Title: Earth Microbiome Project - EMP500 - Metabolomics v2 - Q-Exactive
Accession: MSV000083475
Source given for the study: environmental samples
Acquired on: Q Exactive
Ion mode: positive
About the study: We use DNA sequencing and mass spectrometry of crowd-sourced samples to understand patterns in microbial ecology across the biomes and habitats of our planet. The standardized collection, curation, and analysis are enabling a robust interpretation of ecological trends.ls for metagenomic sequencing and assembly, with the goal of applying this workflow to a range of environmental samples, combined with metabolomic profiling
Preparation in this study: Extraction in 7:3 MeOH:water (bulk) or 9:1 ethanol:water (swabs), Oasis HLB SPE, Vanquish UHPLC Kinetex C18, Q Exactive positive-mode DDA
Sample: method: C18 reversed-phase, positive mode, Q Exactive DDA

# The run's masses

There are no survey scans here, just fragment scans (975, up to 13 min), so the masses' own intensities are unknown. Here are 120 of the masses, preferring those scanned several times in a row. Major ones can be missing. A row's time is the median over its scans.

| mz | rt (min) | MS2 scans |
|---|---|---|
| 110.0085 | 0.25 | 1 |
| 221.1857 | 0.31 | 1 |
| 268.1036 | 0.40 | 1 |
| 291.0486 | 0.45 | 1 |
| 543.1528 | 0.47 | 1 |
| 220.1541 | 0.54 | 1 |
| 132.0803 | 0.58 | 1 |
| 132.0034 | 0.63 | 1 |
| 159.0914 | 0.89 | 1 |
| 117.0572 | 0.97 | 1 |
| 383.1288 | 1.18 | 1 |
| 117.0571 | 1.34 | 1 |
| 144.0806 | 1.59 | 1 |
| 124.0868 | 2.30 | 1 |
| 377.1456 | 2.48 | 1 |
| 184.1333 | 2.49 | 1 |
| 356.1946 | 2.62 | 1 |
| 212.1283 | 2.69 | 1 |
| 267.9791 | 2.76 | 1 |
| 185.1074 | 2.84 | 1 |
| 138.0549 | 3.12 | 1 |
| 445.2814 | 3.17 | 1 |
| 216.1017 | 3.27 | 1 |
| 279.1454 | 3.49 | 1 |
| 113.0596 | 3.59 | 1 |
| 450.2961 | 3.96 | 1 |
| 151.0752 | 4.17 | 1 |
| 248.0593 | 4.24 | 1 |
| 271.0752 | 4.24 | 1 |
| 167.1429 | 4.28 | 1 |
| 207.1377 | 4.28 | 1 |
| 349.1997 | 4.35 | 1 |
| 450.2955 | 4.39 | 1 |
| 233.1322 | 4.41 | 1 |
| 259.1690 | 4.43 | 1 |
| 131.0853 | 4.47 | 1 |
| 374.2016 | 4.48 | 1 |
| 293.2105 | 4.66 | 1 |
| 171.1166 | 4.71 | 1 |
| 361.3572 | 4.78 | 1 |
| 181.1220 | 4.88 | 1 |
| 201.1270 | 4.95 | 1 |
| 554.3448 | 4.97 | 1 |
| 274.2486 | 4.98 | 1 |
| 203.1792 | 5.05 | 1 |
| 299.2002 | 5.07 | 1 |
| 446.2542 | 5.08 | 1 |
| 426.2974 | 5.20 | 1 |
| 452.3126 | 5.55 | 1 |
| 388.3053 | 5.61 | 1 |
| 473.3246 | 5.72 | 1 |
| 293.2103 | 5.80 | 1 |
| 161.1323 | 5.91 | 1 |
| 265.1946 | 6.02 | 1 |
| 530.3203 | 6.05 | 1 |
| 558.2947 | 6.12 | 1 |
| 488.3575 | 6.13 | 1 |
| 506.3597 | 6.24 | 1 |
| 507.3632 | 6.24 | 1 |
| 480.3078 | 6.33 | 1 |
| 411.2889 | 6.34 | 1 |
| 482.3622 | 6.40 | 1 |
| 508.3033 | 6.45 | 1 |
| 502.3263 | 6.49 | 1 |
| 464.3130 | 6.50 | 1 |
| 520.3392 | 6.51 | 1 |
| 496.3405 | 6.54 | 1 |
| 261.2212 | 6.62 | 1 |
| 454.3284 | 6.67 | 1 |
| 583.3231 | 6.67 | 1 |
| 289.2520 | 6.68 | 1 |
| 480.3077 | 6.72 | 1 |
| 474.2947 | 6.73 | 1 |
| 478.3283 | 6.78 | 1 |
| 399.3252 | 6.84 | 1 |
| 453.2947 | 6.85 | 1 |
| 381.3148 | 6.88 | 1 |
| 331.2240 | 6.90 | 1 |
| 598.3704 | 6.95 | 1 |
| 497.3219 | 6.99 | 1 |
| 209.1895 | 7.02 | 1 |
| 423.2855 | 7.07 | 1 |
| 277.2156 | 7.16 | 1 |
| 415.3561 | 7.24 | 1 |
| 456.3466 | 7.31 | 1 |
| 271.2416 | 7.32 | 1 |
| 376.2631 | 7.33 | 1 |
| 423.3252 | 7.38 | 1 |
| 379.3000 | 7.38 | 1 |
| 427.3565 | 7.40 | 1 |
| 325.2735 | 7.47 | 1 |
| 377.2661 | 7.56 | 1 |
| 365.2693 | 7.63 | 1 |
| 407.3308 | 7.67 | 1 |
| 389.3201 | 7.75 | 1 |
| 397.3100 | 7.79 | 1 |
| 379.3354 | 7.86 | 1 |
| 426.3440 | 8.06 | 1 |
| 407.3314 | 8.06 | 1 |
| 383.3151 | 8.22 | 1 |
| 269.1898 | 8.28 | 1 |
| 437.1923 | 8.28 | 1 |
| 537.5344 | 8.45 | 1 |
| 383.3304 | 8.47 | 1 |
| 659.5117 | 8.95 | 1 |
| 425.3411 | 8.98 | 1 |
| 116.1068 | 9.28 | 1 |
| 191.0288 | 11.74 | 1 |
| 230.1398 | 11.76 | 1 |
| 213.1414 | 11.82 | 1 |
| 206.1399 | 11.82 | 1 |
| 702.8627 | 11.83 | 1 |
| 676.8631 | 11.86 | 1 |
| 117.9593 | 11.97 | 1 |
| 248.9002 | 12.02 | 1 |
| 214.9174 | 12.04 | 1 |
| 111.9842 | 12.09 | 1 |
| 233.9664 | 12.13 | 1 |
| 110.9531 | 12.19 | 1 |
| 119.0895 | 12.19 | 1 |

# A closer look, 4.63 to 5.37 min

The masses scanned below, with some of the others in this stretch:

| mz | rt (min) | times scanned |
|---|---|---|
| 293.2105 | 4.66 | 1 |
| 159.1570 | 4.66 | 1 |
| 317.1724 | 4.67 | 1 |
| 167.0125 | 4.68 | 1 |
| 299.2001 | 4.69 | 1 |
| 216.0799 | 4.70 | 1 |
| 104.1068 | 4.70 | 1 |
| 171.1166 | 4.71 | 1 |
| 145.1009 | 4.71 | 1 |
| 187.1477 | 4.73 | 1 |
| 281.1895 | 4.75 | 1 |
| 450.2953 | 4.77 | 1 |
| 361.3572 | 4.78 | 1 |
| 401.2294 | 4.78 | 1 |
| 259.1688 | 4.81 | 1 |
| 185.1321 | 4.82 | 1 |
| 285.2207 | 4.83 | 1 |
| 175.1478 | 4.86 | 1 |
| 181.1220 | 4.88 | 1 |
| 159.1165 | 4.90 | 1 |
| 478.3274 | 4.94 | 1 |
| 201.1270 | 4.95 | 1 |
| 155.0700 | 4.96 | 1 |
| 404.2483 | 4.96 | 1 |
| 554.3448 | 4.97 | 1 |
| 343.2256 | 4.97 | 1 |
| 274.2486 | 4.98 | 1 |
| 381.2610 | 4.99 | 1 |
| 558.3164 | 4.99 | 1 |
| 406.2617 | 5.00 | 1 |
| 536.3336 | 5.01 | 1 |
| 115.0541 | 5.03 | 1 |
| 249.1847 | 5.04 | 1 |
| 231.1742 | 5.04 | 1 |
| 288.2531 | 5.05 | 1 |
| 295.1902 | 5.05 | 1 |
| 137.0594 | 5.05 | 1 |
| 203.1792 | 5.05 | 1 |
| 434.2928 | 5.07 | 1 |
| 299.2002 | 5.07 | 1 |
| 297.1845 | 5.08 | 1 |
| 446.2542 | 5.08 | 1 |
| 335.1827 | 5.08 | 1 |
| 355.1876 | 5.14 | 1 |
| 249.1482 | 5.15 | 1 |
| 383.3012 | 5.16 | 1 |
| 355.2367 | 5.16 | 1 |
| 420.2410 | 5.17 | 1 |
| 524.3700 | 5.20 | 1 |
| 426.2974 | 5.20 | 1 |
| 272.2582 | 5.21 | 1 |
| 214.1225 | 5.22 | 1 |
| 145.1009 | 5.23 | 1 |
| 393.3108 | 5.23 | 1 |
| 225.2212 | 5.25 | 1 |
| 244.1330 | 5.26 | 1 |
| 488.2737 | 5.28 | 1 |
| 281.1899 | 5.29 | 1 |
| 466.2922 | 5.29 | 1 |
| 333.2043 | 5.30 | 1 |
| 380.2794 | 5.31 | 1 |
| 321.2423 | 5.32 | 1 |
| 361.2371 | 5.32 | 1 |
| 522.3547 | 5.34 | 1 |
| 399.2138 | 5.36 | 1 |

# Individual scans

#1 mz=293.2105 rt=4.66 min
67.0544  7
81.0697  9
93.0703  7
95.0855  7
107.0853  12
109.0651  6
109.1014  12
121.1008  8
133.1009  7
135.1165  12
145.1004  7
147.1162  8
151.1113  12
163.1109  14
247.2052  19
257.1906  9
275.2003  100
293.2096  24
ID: Ion formula C18H29O3+; adduct and structure open.
Assigned peaks:
m/z 67.0544 C5H7+
m/z 81.0697 C6H9+
m/z 93.0703 C7H9+
m/z 95.0855 C7H11+
m/z 107.0853 C8H11+
m/z 109.0651 C7H9O+
m/z 109.1014 C8H13+
m/z 121.1008 C9H13+
m/z 133.1009 C10H13+
m/z 135.1165 C10H15+
m/z 145.1004 C11H13+
m/z 147.1162 C11H15+
m/z 151.1113 C10H15O+
m/z 163.1109 C11H15O+
m/z 247.2052 C17H27O+
m/z 257.1906 C18H25O+
m/z 275.2003 C18H27O2+
m/z 293.2096 C18H29O3+ precursor

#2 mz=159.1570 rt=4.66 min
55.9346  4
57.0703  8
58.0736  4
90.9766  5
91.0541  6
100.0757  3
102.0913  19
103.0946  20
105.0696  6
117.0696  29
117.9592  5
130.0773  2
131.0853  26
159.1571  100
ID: Losses from the precursor: C4H8 to 103.0946.

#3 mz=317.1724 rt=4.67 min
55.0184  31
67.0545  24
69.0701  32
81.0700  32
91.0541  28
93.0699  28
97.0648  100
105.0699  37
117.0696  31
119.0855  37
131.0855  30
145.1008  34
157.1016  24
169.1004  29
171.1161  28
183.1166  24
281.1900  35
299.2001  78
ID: Likely formula C17H26O4 ([M+Na]+, ion C17H26NaO4+). This ion alone may not settle the call.
Assigned peaks:
m/z 55.0184 C3H3O+
m/z 67.0545 C5H7+
m/z 69.0701 C5H9+
m/z 81.0700 C6H9+
m/z 91.0541 C7H7+
m/z 93.0699 C7H9+
m/z 97.0648 C6H9O+
m/z 105.0699 C8H9+
m/z 117.0696 C9H9+
m/z 119.0855 C9H11+
m/z 131.0855 C10H11+
m/z 145.1008 C11H13+
m/z 157.1016 C12H13+
m/z 169.1004 C13H13+
m/z 171.1161 C13H15+
m/z 183.1166 C14H15+

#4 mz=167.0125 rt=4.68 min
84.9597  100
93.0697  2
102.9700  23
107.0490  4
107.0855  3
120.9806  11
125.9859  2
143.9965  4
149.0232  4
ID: Reads as inorganic or metal-containing ion.

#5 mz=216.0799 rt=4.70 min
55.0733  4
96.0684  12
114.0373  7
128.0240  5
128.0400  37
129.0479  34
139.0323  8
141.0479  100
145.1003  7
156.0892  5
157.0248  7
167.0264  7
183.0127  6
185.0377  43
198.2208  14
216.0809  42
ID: Tentatively Ovothiol B, CNC(Cc1c(S)ncn1C)C(=O)O (C8H13N3O2S, [M+H]+). Class: Carboxylic acids and derivatives.
Ranked candidates for C8H13N3O2S [M+H]+:
Ovothiol B, CNC(Cc1c(S)ncn1C)C(=O)O, p=55%
other, p=45%
Assigned peaks:
m/z 114.0373 C5H8NS+
m/z 129.0479 C5H9N2S+
m/z 139.0323 C6H7N2S+
m/z 141.0479 C6H9N2S+
m/z 167.0264 C7H7N2OS+
m/z 185.0377 C7H9N2O2S+
m/z 216.0809 C8H14N3O2S+ precursor

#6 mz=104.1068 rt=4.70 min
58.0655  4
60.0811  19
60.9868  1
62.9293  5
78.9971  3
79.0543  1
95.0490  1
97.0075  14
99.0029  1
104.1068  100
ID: [M]+ of C5H14NO; a weak lead is Choline, C[N+](C)(C)CCO or something close to it.
Ranked candidates for C5H14NO [M]+:
Choline, C[N+](C)(C)CCO, p=46%
other, p=54%
Assigned peaks:
m/z 58.0655 C3H8N+
m/z 60.0811 C3H10N+
m/z 104.1068 C5H14NO+ precursor

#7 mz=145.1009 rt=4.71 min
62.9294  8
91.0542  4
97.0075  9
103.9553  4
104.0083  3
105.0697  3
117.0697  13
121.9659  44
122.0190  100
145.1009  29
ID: Ion formula C11H13+; adduct and structure open. This scan alone may not settle the call. Some main peaks are unassigned, so the spectrum may be mixed.

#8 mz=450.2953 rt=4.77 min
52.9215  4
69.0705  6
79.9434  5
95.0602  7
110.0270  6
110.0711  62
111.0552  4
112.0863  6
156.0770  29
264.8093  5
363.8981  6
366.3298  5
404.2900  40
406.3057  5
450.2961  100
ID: Likely formula C24H39N3O5 ([M+H]+, ion C24H40N3O5+). Class: Carboxylic acids and derivatives.
Assigned peaks:
m/z 69.0705 C5H9+
m/z 95.0602 C5H7N2+
m/z 110.0711 C5H8N3+
m/z 111.0552 C5H7N2O+
m/z 112.0863 C5H10N3+
m/z 156.0770 C6H10N3O2+
m/z 404.2900 C23H38N3O3+
m/z 406.3057 C23H40N3O3+
m/z 450.2961 C24H40N3O5+ precursor

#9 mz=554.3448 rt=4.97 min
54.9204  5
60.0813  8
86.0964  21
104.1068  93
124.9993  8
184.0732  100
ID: Tentatively the lipid PC 18:0;O (C26H52NO9P, [M+H]+).
Assigned peaks:
m/z 60.0813 C3H10N+
m/z 86.0964 C5H12N+
m/z 104.1068 C5H14NO+
m/z 124.9993 C2H6O4P+
m/z 184.0732 C5H15NO4P+

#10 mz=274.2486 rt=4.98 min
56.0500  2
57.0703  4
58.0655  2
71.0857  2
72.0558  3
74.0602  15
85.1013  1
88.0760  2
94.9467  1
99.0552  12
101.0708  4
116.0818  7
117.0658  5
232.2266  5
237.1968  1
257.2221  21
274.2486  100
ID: Likely formula C14H31N3O2 ([M+H]+, ion C14H32N3O2+).
Ranked candidates for C14H31N3O2 [M+H]+:
2-(3-decoxy-2-hydroxypropyl)guanidine, CCCCCCCCCCOCC(O)CN=C(N)N, p=48%
other, p=52%
Assigned peaks:
m/z 56.0500 C3H6N+
m/z 57.0703 C4H9+
m/z 58.0655 C3H8N+
m/z 71.0857 C5H11+
m/z 74.0602 C3H8NO+
m/z 85.1013 C6H13+
m/z 88.0760 C4H10NO+
m/z 99.0552 C4H7N2O+
m/z 101.0708 C4H9N2O+
m/z 116.0818 C4H10N3O+
m/z 117.0658 C4H9N2O2+
m/z 232.2266 C13H30NO2+
m/z 257.2221 C14H29N2O2+
m/z 274.2486 C14H32N3O2+ precursor

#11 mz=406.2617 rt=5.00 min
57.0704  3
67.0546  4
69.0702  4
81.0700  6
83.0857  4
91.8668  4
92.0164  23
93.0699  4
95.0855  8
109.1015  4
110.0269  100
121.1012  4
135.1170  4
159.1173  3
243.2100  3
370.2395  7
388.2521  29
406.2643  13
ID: Ion formula probably C20H40NO5S+.
Assigned peaks:
m/z 67.0546 C5H7+
m/z 81.0700 C6H9+
m/z 83.0857 C6H11+
m/z 92.0164 C2H6NOS+
m/z 93.0699 C7H9+
m/z 95.0855 C7H11+
m/z 110.0269 C2H8NO2S+
m/z 121.1012 C9H13+
m/z 370.2395 C20H36NO3S+
m/z 388.2521 C20H38NO4S+
m/z 406.2643 C20H40NO5S+ precursor

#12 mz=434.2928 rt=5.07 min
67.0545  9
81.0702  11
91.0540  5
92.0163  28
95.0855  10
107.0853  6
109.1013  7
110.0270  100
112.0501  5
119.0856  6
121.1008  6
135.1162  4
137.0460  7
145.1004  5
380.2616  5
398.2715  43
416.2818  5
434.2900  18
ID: Ion formula C22H44NO5S+; adduct and structure open.
Assigned peaks:
m/z 67.0545 C5H7+
m/z 81.0702 C6H9+
m/z 91.0540 C7H7+
m/z 92.0163 C2H6NOS+
m/z 95.0855 C7H11+
m/z 107.0853 C8H11+
m/z 109.1013 C8H13+
m/z 110.0270 C2H8NO2S+
m/z 119.0856 C9H11+
m/z 121.1008 C9H13+
m/z 145.1004 C11H13+
m/z 380.2616 C22H38NO2S+
m/z 398.2715 C22H40NO3S+
m/z 416.2818 C22H42NO4S+
m/z 434.2900 C22H44NO5S+ precursor

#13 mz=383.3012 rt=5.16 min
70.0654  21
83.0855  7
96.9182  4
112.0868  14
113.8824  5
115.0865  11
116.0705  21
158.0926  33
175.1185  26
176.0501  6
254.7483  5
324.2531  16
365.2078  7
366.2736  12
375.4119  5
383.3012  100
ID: Likely formula C20H38N4O3 ([M+H]+, ion C20H39N4O3+).
Assigned peaks:
m/z 70.0654 C4H8N+
m/z 83.0855 C6H11+
m/z 112.0868 C5H10N3+
m/z 115.0865 C5H11N2O+
m/z 116.0705 C5H10NO2+
m/z 158.0926 C6H12N3O2+
m/z 175.1185 C6H15N4O2+
m/z 324.2531 C19H34NO3+
m/z 366.2736 C20H36N3O3+
m/z 383.3012 C20H39N4O3+ precursor

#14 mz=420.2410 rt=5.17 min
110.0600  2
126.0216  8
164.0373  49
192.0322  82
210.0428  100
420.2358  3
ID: Tentative formulas, best first: C20H38NO6S+ 0.85. The first would be C20H37NO6S as [M+H]+. Assuming C20H38NO6S+: fragments: 210.0428 C6H12NO5S+, 192.0322 C6H10NO4S+, 164.0373 C5H10NO3S+, 126.0216 C2H8NO3S+.

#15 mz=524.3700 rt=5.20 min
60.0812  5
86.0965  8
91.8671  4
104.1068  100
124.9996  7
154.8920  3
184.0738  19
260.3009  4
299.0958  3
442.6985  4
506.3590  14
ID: Ion formula C26H55NO7P+; adduct and structure open.
Assigned peaks:
m/z 60.0812 C3H10N+
m/z 86.0965 C5H12N+
m/z 104.1068 C5H14NO+
m/z 124.9996 C2H6O4P+
m/z 184.0738 C5H15NO4P+
m/z 506.3590 C26H53NO6P+

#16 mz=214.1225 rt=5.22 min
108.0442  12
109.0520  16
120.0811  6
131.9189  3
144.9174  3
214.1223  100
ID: Likely formula C14H15NO ([M+H]+, ion C14H16NO+).
Ranked candidates for C14H15NO [M+H]+:
4-(2,5-dimethylanilino)phenol, Cc1ccc(C)c(Nc2ccc(O)cc2)c1, p=11%
4-(2,4-dimethylanilino)phenol, Cc1ccc(Nc2ccc(O)cc2)c(C)c1, p=8%
4-(2,3-dimethylanilino)phenol, Cc1cccc(Nc2ccc(O)cc2)c1C (in silico), p=6%
4-(3,4-dimethylanilino)phenol, Cc1ccc(Nc2ccc(O)cc2)cc1C, p=5%
4-(2,6-dimethylanilino)phenol, Cc1cccc(C)c1Nc1ccc(O)cc1, p=4%
other, p=66%
Assigned peaks:
m/z 108.0442 C6H6NO+
m/z 109.0520 C6H7NO+•
m/z 120.0811 C8H10N+
m/z 214.1223 C14H16NO+ precursor

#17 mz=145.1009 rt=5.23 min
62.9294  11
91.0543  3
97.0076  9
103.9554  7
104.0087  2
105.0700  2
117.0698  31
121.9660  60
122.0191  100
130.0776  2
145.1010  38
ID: Ion formula C11H13+; adduct and structure open. This scan alone may not settle the call. Some main peaks are unassigned, so the spectrum may be mixed.

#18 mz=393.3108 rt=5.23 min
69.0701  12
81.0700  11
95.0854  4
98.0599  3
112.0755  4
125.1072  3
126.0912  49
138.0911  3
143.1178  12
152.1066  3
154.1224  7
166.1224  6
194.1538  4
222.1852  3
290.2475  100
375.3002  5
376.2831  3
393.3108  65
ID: Ion formula C23H41N2O3+; adduct and structure open.
Assigned peaks:
m/z 69.0701 C5H9+
m/z 81.0700 C6H9+
m/z 95.0854 C7H11+
m/z 112.0755 C6H10NO+
m/z 126.0912 C7H12NO+
m/z 143.1178 C7H15N2O+
m/z 154.1224 C9H16NO+
m/z 166.1224 C10H16NO+
m/z 290.2475 C19H32NO+
m/z 375.3002 C23H39N2O2+
m/z 393.3108 C23H41N2O3+ precursor

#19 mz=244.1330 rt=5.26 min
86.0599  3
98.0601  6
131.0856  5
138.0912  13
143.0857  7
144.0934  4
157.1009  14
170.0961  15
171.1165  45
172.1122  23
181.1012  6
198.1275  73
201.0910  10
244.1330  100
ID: Likely formula C15H17NO2 ([M+H]+, ion C15H18NO2+).
Assigned peaks:
m/z 86.0599 C4H8NO+
m/z 98.0601 C5H8NO+
m/z 131.0856 C10H11+
m/z 138.0912 C8H12NO+
m/z 143.0857 C11H11+
m/z 157.1009 C12H13+
m/z 170.0961 C12H12N+
m/z 171.1165 C13H15+
m/z 172.1122 C12H14N+
m/z 181.1012 C14H13+
m/z 198.1275 C14H16N+
m/z 201.0910 C13H13O2+
m/z 244.1330 C15H18NO2+ precursor

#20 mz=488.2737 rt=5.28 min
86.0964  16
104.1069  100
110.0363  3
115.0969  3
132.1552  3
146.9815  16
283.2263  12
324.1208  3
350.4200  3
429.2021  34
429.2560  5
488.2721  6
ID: Likely formula C22H44NO7P ([M+Na]+, ion C22H44NNaO7P+). Class: Glycerophospholipids.
Assigned peaks:
m/z 86.0964 C5H12N+
m/z 104.1069 C5H14NO+
m/z 146.9815 C2H5NaO4P+
m/z 283.2263 C17H31O3+
m/z 429.2021 C19H35NaO7P+
m/z 488.2721 C22H44NNaO7P+ precursor

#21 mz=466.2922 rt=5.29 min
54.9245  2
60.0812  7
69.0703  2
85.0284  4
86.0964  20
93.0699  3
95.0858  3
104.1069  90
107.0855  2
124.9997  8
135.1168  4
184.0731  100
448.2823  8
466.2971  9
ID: Appears at about the same time as scan 20, and the two masses fit one molecule, C22H44NO7P, as [M+Na]+ there and [M+H]+ here. lysophosphatidylcholine; LPC 14:1; C22H44NO7P; [M+H]+.
Assigned peaks:
m/z 60.0812 C3H10N+
m/z 85.0284 C4H5O2+
m/z 86.0964 C5H12N+
m/z 104.1069 C5H14NO+
m/z 124.9997 C2H6O4P+
m/z 135.1168 C10H15+
m/z 184.0731 C5H15NO4P+
m/z 448.2823 C22H43NO6P+
m/z 466.2971 C22H45NO7P+ precursor

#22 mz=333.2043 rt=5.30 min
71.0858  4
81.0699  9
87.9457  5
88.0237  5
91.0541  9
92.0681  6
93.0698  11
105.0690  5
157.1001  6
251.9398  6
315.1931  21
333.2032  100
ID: Losses from the precursor: H2O to 315.1931. By mass alone: 93.0698 C7H9+, 91.0541 C7H7+, 81.0699 C6H9+, 71.0858 C5H11+.

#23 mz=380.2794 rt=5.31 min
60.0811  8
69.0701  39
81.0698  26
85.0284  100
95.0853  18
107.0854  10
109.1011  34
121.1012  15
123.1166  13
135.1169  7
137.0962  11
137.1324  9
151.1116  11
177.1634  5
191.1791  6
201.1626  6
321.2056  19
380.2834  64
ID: Fragments are those of a acylcarnitine. Mass fits CAR 15:3, C22H37NO4, as [M+H]+.
Assigned peaks:
m/z 60.0811 C3H10N+
m/z 69.0701 C5H9+
m/z 81.0698 C6H9+
m/z 85.0284 C4H5O2+
m/z 95.0853 C7H11+
m/z 107.0854 C8H11+
m/z 109.1011 C8H13+
m/z 121.1012 C9H13+
m/z 123.1166 C9H15+
m/z 135.1169 C10H15+
m/z 137.0962 C9H13O+
m/z 137.1324 C10H17+
m/z 151.1116 C10H15O+
m/z 177.1634 C13H21+
m/z 191.1791 C14H23+
m/z 201.1626 C15H21+
m/z 321.2056 C19H29O4+
m/z 380.2834 C22H38NO4+ precursor

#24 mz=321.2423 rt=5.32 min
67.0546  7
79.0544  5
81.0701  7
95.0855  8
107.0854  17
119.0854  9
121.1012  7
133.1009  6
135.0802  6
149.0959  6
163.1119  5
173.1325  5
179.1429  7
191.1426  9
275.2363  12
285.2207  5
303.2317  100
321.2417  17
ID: [M+H]+ of C20H32O3; a weak lead is 12,15-Epoxy-13,14-dimethyloctadeca-12,14,16-trienoic acid, CC=Cc1oc(CCCCCCCCCCC(=O)O)c(C)c1C or something close to it.
Assigned peaks:
m/z 67.0546 C5H7+
m/z 79.0544 C6H7+
m/z 81.0701 C6H9+
m/z 95.0855 C7H11+
m/z 107.0854 C8H11+
m/z 119.0854 C9H11+
m/z 121.1012 C9H13+
m/z 133.1009 C10H13+
m/z 135.0802 C9H11O+
m/z 149.0959 C10H13O+
m/z 163.1119 C11H15O+
m/z 173.1325 C13H17+
m/z 179.1429 C12H19O+
m/z 191.1426 C13H19O+
m/z 275.2363 C19H31O+
m/z 285.2207 C20H29O+
m/z 303.2317 C20H31O2+
m/z 321.2417 C20H33O3+ precursor

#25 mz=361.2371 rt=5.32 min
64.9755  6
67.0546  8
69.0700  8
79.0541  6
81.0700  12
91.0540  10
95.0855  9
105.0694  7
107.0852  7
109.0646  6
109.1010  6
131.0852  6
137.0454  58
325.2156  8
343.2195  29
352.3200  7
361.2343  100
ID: Losses from the precursor: 2 H2O to 325.2156. By mass alone: 137.0454 C5H5N4O+, 131.0852 C10H11+, 109.1010 C8H13+, 109.0646 C7H9O+, 107.0852 C8H11+, 105.0694 C8H9+, 95.0855 C7H11+, 91.0540 C7H7+, 81.0700 C6H9+, 79.0541 C6H7+, 69.0700 C5H9+, 67.0546 C5H7+.

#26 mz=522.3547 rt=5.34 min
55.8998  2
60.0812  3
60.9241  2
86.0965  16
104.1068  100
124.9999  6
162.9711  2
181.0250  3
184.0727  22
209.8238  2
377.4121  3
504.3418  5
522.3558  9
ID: Ion formula C26H53NO7P+; adduct and structure open.
Assigned peaks:
m/z 86.0965 C5H12N+
m/z 104.1068 C5H14NO+
m/z 124.9999 C2H6O4P+
m/z 184.0727 C5H15NO4P+
m/z 522.3558 C26H53NO7P+ precursor

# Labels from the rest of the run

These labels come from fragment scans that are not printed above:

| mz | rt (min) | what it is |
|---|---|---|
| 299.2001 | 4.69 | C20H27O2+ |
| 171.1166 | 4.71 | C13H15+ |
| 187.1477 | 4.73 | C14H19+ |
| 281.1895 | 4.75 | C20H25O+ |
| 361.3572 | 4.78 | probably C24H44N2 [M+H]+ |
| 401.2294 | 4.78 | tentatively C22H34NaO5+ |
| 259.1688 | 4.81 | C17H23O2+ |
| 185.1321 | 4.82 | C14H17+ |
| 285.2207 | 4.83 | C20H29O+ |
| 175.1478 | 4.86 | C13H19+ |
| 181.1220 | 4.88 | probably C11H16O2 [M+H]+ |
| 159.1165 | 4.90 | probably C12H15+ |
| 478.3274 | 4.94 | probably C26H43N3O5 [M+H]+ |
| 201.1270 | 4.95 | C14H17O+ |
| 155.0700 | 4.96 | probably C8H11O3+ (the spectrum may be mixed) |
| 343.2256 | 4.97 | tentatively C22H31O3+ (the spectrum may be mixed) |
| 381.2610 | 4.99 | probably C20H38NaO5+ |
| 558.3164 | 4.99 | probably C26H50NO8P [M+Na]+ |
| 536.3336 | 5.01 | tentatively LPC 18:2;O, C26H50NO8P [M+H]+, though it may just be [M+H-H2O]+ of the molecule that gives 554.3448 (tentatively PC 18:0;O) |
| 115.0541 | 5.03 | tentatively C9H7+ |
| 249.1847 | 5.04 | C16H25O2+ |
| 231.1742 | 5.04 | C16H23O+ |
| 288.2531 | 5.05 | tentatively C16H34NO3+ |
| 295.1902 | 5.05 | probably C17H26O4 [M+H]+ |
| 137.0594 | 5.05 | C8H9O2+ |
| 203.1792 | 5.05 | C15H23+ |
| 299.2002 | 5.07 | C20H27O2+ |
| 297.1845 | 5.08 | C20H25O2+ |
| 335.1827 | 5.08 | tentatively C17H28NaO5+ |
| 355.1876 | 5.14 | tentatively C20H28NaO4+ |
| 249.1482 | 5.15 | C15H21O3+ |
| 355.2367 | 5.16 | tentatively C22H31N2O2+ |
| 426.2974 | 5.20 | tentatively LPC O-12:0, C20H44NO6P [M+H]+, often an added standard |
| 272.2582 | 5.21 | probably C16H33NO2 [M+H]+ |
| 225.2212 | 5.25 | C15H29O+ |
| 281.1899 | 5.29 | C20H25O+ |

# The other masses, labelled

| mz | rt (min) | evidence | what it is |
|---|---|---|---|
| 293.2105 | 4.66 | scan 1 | C18H29O3+ |
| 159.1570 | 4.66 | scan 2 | no label |
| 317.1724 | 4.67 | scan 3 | probably C17H26O4 [M+Na]+ |
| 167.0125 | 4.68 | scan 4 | probably an inorganic or metal-containing ion |
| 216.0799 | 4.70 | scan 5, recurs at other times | tentatively Ovothiol B, C8H13N3O2S [M+H]+ (perhaps background, or a peak's tail) |
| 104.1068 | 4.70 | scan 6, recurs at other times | tentatively Choline or an isomer, C5H14NO [M]+ (perhaps background, or a peak's tail) |
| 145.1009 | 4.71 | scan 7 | probably C11H13+ (the spectrum may be mixed) |
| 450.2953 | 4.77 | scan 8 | probably C24H39N3O5 [M+H]+ |
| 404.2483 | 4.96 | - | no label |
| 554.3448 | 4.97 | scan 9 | tentatively PC 18:0;O, C26H52NO9P [M+H]+ |
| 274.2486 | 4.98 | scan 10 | probably C14H31N3O2 [M+H]+ |
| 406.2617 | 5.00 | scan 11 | tentatively C20H40NO5S+ |
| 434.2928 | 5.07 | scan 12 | C22H44NO5S+ |
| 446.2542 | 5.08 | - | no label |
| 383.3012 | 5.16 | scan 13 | probably C20H38N4O3 [M+H]+ |
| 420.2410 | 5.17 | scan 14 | no label |
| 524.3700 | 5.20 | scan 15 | C26H55NO7P+ |
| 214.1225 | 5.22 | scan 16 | probably C14H15NO [M+H]+ |
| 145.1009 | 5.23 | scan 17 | probably C11H13+ (the spectrum may be mixed) |
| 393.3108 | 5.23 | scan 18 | C23H41N2O3+ |
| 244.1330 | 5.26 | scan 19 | probably C15H17NO2 [M+H]+ |
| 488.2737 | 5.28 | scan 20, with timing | probably [M+Na]+ of the molecule that gives 466.2922 (LPC 14:1) |
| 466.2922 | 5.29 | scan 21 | LPC 14:1, C22H44NO7P [M+H]+ |
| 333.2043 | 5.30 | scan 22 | no label |
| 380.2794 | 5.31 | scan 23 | CAR 15:3, C22H37NO4 [M+H]+ |
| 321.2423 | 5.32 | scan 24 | tentatively 12,15-Epoxy-13,14-dimethyloctadeca-12,14,16-trienoic acid or an isomer, C20H32O3 [M+H]+ |
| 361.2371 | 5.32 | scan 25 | no label |
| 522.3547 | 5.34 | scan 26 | C26H53NO7P+ |
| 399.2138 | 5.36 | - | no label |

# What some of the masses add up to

- At 5.29 min, 2 masses probably come from one molecule, LPC 14:1 (C22H44NO7P): 466.2922 [M+H]+ and 488.2737 [M+Na]+.